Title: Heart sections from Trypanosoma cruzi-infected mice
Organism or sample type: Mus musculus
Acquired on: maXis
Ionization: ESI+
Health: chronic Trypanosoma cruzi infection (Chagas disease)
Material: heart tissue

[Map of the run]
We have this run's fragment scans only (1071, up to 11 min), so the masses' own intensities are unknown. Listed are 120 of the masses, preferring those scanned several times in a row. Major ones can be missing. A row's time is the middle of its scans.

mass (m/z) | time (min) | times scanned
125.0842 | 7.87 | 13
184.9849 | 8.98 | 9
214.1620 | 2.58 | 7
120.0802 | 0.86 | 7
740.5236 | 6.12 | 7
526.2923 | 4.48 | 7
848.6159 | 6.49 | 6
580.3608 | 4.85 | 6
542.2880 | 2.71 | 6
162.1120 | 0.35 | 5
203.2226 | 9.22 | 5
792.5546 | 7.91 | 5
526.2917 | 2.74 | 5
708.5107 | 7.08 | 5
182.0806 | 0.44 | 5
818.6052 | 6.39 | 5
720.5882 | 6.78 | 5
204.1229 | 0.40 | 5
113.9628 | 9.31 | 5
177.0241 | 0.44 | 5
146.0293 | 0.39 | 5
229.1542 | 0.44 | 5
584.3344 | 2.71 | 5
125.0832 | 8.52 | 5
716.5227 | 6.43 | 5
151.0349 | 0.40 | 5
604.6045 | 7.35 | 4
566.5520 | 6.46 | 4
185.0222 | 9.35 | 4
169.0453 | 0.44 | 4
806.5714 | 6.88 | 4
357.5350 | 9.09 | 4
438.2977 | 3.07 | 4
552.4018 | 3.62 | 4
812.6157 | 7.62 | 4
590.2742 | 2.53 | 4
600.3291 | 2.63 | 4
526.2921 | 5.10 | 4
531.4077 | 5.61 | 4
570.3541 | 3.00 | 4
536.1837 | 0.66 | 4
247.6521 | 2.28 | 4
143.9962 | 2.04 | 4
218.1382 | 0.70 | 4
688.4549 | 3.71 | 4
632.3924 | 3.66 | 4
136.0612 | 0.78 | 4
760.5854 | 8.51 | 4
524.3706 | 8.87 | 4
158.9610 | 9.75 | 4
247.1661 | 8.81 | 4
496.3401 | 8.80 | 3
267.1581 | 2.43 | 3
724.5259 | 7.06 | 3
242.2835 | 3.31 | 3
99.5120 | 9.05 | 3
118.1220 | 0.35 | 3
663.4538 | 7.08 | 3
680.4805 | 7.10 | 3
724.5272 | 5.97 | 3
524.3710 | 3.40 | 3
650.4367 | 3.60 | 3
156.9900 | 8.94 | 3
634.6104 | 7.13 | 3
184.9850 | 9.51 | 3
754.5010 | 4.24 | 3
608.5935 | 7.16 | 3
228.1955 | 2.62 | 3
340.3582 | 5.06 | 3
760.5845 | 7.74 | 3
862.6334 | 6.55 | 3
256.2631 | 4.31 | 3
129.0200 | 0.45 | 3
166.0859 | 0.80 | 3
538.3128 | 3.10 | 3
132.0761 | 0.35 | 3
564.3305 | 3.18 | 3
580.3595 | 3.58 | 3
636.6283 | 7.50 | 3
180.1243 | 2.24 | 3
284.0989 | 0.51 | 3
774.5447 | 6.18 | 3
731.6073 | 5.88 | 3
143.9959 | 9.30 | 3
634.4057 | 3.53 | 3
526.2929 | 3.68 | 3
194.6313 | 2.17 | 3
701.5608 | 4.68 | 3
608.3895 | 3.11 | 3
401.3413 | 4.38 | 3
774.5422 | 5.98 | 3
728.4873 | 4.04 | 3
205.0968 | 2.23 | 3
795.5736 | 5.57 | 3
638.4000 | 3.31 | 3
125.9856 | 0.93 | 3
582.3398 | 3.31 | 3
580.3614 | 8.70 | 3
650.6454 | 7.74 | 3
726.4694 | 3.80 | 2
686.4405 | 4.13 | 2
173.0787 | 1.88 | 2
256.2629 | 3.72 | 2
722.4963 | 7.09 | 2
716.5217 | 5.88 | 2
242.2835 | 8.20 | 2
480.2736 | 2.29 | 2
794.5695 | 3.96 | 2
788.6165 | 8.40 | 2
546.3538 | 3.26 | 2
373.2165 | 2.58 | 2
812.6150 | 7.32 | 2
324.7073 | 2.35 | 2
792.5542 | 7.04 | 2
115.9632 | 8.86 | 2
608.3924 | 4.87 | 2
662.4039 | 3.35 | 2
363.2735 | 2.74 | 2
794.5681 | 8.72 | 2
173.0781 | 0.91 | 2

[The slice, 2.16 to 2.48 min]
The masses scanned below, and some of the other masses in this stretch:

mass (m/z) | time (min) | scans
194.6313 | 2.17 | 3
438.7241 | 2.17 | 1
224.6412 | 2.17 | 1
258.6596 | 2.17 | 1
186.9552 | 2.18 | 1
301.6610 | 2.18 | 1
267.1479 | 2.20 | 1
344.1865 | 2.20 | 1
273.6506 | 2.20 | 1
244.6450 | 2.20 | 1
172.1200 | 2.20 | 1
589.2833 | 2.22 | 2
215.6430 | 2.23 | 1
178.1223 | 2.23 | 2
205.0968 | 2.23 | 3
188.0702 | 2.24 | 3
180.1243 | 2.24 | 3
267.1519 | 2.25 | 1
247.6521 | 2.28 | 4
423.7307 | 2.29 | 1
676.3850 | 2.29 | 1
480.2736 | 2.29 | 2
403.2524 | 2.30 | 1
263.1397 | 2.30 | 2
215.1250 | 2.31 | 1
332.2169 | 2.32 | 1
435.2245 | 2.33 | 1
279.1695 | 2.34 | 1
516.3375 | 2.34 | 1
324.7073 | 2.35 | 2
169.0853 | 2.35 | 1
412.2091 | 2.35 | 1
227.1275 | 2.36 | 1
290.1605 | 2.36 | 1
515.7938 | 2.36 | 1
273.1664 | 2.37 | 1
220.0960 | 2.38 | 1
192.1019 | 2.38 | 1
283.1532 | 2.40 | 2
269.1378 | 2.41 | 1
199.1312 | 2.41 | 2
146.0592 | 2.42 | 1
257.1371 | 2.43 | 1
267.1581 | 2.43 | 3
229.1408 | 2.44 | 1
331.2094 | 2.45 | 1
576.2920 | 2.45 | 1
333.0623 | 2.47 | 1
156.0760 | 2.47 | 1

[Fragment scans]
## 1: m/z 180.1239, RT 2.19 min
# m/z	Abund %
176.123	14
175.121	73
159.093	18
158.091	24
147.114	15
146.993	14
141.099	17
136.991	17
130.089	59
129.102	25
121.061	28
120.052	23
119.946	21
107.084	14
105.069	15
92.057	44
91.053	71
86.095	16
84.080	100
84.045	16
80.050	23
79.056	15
By mass alone: 105.069 C8H9+, 86.095 C5H12N+. Often a marker: 86.095 (leucine or isoleucine immonium); isomers are possible.

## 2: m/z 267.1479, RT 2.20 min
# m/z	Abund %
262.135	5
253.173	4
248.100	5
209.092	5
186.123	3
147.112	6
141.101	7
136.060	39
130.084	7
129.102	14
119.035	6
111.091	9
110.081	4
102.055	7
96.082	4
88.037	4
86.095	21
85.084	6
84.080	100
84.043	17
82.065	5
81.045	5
By mass alone: 102.055 C4H8NO2+, 86.095 C5H12N+, 84.080 C5H10N+. Often a marker: 86.095 (leucine or isoleucine immonium), 84.080 (lysine or pipecolate immonium); isomers are possible.

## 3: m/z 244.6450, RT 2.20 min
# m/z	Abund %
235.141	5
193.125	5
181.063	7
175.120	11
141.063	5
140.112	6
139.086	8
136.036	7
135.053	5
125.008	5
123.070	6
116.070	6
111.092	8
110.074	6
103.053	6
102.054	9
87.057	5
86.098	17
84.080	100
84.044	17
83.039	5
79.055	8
No confident match or formula.

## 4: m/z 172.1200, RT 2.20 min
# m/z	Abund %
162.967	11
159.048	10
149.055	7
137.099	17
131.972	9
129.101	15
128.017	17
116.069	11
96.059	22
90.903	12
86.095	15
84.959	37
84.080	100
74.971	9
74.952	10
By mass alone: 116.069 C5H10NO2+.

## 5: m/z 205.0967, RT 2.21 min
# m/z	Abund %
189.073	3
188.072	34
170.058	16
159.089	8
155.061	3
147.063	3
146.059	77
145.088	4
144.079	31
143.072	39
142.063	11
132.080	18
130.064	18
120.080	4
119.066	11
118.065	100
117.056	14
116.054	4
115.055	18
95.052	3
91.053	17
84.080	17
[M+H]+, C11H12N2O2, C(N)(Cc1c[nH]c2ccccc12)C(=O)O, Tryptophan [level 2]. Class: Organoheterocyclic compounds > Indoles and derivatives.
Fragment ions: 91.053 = C7H7+ (loss of C4H6N2O2) | 115.055 = C9H7+ (loss of C2H6N2O2) | 118.065 = C8H8N+ from *c1c[nH]c2ccccc12 | 130.064 = C9H8N+ indolylmethyl (quinolinium) | 132.080 = C9H10N+ from *Cc1c[nH]c2ccccc12 | 142.063 = C10H8N+ (loss of CH5NO2) | 144.079 = C10H10N+ (loss of CH3NO2) | 146.059 = C9H8NO+ (loss of C2H5NO) | 159.089 = C10H11N2+ tryptophan immonium | 170.058 = C11H8NO+ (loss of H2O + NH3)

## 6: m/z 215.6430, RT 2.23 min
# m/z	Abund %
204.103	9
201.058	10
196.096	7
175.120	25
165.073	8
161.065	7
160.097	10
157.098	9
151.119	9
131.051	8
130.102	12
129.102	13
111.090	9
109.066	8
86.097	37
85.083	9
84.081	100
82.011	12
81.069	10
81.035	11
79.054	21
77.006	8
No confident match or formula.

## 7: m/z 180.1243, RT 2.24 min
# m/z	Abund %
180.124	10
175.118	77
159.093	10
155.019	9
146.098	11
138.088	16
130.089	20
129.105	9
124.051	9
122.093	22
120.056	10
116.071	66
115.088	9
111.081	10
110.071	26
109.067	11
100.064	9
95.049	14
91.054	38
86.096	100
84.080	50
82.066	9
By mass alone: 86.096 C5H12N+. Often a marker: 86.096 (leucine or isoleucine immonium); isomers are possible.

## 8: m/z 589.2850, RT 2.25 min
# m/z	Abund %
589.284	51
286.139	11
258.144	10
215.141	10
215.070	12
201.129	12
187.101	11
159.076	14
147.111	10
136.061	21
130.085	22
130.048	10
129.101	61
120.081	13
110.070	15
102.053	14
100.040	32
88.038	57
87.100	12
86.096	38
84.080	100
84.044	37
Ion C24H41N6O11+, likely [M+H]+ of C24H40N6O11; structure open. This scan alone may not settle the call. (p = 0.73).
Fragment ions: 84.044 = C4H6NO+ | 84.080 = C5H10N+ | 86.096 = C5H12N+ | 88.038 = C3H6NO2+ | 100.040 = C4H6NO2+ | 110.070 = C5H8N3+ | 120.081 = C8H10N+ | 129.101 = C6H13N2O+ | 130.048 = C5H8NO3+ | 130.085 = C6H12NO2+ | 136.061 = C5H6N5+ | 147.111 = C6H15N2O2+ | 159.076 = C6H11N2O3+ | 258.144 = C11H20N3O4+ | 286.139 = C12H20N3O5+ | 589.284 = C24H41N6O11+ (precursor)
Candidates for C24H40N6O11 [M+H]+, with the chance of each: CC(=O)NCC(=O)NC(CC(=O)O)C(=O)NC(C(=O)NC(CCC(=O)O)C(=O)NC(CCCCN)C(=O)O)C(C)C 29% | none of these 71%

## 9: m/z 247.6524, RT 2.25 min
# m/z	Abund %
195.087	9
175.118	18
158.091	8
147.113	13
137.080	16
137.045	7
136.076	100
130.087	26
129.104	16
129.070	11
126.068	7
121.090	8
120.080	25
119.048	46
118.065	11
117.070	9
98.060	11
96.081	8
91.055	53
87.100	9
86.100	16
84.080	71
No confident match or formula.

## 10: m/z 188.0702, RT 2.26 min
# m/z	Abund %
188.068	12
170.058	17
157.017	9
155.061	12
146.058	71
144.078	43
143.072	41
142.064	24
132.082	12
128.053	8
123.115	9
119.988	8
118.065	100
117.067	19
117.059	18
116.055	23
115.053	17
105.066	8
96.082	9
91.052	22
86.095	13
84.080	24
Elutes with scan 5, and together they fit one molecule, C11H12N2O2, as [M+H]+ there and [M+H-NH3]+ here. That would make the ion C11H10NO2+.
Fragment ions: 115.053 = C9H7+ (loss of C2H3NO2) | 118.065 = C8H8N+ (loss of C3H2O2) | 142.064 = C10H8N+ (loss of CH2O2) | 146.058 = C9H8NO+ (loss of C2H2O) | 170.058 = C11H8NO+ (loss of H2O) | 188.068 = C11H10NO2+ (precursor)

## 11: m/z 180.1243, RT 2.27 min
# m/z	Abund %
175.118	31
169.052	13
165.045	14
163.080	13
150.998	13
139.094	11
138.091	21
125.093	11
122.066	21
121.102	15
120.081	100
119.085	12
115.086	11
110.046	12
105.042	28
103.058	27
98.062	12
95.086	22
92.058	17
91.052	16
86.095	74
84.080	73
By mass alone: 120.081 C8H10N+, 115.086 C5H11N2O+, 86.095 C5H12N+. Often a marker: 120.081 (phenylalanine immonium), 86.095 (leucine or isoleucine immonium); isomers are possible. Ranked ion formulas (unconfirmed): C8H14N5+, score 0.15.

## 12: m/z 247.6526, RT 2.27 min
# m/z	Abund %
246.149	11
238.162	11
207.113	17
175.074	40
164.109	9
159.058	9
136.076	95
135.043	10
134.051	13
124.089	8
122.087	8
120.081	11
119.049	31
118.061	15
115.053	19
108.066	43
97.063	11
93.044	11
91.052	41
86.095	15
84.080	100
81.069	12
No confident match or formula.

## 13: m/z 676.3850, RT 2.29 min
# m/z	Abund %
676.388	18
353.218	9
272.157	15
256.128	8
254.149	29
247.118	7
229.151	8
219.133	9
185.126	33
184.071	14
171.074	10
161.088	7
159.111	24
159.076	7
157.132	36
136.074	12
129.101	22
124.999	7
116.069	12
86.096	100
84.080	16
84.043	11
By mass alone: 116.069 C5H10NO2+, 86.096 C5H12N+, 84.080 C5H10N+. Often a marker: 84.080 (lysine or pipecolate immonium); isomers are possible.

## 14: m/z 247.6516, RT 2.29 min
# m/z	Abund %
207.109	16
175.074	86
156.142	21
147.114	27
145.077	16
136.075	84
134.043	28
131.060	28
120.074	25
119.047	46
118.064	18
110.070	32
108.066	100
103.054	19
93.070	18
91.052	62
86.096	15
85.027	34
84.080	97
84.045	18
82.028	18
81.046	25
Unassigned.

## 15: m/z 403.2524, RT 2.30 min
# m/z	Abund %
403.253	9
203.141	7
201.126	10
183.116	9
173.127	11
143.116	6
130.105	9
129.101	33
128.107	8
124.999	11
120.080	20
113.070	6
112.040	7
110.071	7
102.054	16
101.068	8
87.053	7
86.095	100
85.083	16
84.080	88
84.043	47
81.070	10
By mass alone: 102.054 C4H8NO2+, 86.095 C5H12N+, 84.080 C5H10N+, 81.070 C6H9+. Often a marker: 84.080 (lysine or pipecolate immonium); isomers are possible.

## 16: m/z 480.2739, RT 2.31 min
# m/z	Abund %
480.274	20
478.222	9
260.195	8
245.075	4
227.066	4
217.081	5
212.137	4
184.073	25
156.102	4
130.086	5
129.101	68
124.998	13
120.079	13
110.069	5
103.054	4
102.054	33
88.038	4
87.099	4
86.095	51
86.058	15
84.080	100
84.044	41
By mass alone: 102.054 C4H8NO2+, 86.095 C5H12N+, 86.058 C4H8NO+, 84.080 C5H10N+. Often a marker: 84.080 (lysine or pipecolate immonium); isomers are possible.

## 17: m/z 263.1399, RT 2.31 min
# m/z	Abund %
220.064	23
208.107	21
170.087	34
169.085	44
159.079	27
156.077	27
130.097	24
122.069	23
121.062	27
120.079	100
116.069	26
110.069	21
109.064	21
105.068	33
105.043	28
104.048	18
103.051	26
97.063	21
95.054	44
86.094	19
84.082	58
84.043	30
Tentative composition C14H19N2O3+. This scan alone may not settle the call.

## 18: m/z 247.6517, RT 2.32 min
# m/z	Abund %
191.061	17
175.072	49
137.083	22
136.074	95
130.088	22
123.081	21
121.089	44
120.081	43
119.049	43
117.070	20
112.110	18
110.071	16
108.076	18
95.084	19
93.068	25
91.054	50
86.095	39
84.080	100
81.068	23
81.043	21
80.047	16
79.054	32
No confident match or formula.

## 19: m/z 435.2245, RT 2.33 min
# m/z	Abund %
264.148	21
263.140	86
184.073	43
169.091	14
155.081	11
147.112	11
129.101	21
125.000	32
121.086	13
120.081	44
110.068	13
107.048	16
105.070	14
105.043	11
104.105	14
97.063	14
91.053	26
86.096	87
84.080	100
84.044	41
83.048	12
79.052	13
By mass alone: 120.081 C8H10N+, 105.070 C8H9+, 104.105 C5H14NO+, 86.096 C5H12N+, 84.080 C5H10N+. Often a marker: 120.081 (phenylalanine immonium), 84.080 (lysine or pipecolate immonium); isomers are possible.

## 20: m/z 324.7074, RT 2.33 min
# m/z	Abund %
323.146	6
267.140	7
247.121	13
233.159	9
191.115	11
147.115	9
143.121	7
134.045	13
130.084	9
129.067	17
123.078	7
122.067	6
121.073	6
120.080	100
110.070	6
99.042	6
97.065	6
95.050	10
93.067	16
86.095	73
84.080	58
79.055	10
By mass alone: 95.050 C6H7O+, 86.095 C5H12N+, 84.080 C5H10N+, 79.055 C6H7+. Often a marker: 86.095 (leucine or isoleucine immonium), 84.080 (lysine or pipecolate immonium); isomers are possible.

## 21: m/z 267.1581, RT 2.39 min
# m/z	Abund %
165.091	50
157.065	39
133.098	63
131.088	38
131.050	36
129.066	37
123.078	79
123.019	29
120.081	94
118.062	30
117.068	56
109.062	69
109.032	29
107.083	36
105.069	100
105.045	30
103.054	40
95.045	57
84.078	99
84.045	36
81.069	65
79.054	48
By mass alone: 105.069 C8H9+, 103.054 C8H7+, 81.069 C6H9+, 79.054 C6H7+.

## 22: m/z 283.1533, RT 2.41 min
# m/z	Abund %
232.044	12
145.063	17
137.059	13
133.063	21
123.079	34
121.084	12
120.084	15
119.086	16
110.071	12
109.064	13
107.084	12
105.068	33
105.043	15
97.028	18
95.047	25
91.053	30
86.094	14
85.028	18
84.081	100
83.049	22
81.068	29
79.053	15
By mass alone: 121.084 C5H13O3+, 84.081 C5H10N+. Often a marker: 84.081 (lysine or pipecolate immonium); isomers are possible.

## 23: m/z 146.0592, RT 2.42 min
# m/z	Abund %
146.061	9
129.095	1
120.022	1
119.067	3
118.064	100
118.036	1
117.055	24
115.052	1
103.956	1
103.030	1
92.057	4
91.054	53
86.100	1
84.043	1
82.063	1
The ion is C9H8NO+. (p = 1.00).
Fragment ions: 91.054 = C7H7+ (loss of C2HNO) | 118.064 = C8H8N+ (loss of CO)

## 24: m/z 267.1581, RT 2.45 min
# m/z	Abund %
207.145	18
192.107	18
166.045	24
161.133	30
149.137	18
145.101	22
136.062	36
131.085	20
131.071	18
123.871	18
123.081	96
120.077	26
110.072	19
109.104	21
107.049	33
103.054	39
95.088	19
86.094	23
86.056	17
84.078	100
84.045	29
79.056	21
Tentative composition C15H23O4+.

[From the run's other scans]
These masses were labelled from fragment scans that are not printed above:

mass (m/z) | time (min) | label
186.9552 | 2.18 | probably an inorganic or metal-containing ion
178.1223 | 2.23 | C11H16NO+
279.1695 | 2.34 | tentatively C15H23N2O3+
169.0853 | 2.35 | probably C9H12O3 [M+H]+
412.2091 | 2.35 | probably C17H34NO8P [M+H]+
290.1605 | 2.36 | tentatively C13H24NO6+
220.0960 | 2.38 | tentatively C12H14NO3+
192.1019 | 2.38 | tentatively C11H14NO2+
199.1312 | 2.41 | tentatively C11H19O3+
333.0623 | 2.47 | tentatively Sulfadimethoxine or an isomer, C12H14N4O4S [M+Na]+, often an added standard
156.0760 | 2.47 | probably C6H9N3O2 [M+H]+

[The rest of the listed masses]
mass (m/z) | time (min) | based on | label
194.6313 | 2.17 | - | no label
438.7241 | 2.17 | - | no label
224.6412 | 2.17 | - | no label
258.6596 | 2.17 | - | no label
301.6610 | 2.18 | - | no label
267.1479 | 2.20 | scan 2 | no label
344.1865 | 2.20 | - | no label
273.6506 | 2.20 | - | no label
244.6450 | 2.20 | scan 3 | no label
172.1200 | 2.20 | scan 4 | no label
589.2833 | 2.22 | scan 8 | probably C24H40N6O11 [M+H]+
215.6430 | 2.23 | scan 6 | no label
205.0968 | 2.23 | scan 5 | putatively Tryptophan, C11H12N2O2 [M+H]+
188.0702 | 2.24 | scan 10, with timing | probably [M+H-NH3]+ of the molecule that gives 205.0968 (putatively Tryptophan)
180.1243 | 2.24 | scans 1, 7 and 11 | no label
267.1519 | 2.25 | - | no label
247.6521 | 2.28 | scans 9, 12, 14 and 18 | no label
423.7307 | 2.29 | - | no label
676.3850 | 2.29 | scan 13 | no label
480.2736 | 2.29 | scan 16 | no label
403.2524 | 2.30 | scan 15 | no label
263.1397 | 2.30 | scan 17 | tentatively C14H19N2O3+
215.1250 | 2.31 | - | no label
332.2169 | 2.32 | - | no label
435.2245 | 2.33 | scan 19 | no label
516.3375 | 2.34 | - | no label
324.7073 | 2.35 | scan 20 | no label
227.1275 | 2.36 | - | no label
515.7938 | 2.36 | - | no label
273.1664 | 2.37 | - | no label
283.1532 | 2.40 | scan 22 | no label
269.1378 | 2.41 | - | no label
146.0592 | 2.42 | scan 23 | C9H8NO+
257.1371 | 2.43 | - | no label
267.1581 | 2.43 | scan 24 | tentatively C15H23O4+
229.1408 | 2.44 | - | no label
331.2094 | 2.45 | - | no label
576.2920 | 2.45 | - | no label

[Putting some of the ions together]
- At 2.23 min, 2 masses probably come from one molecule, putatively Tryptophan (C11H12N2O2): 205.0968 [M+H]+ and 188.0702 [M+H-NH3]+.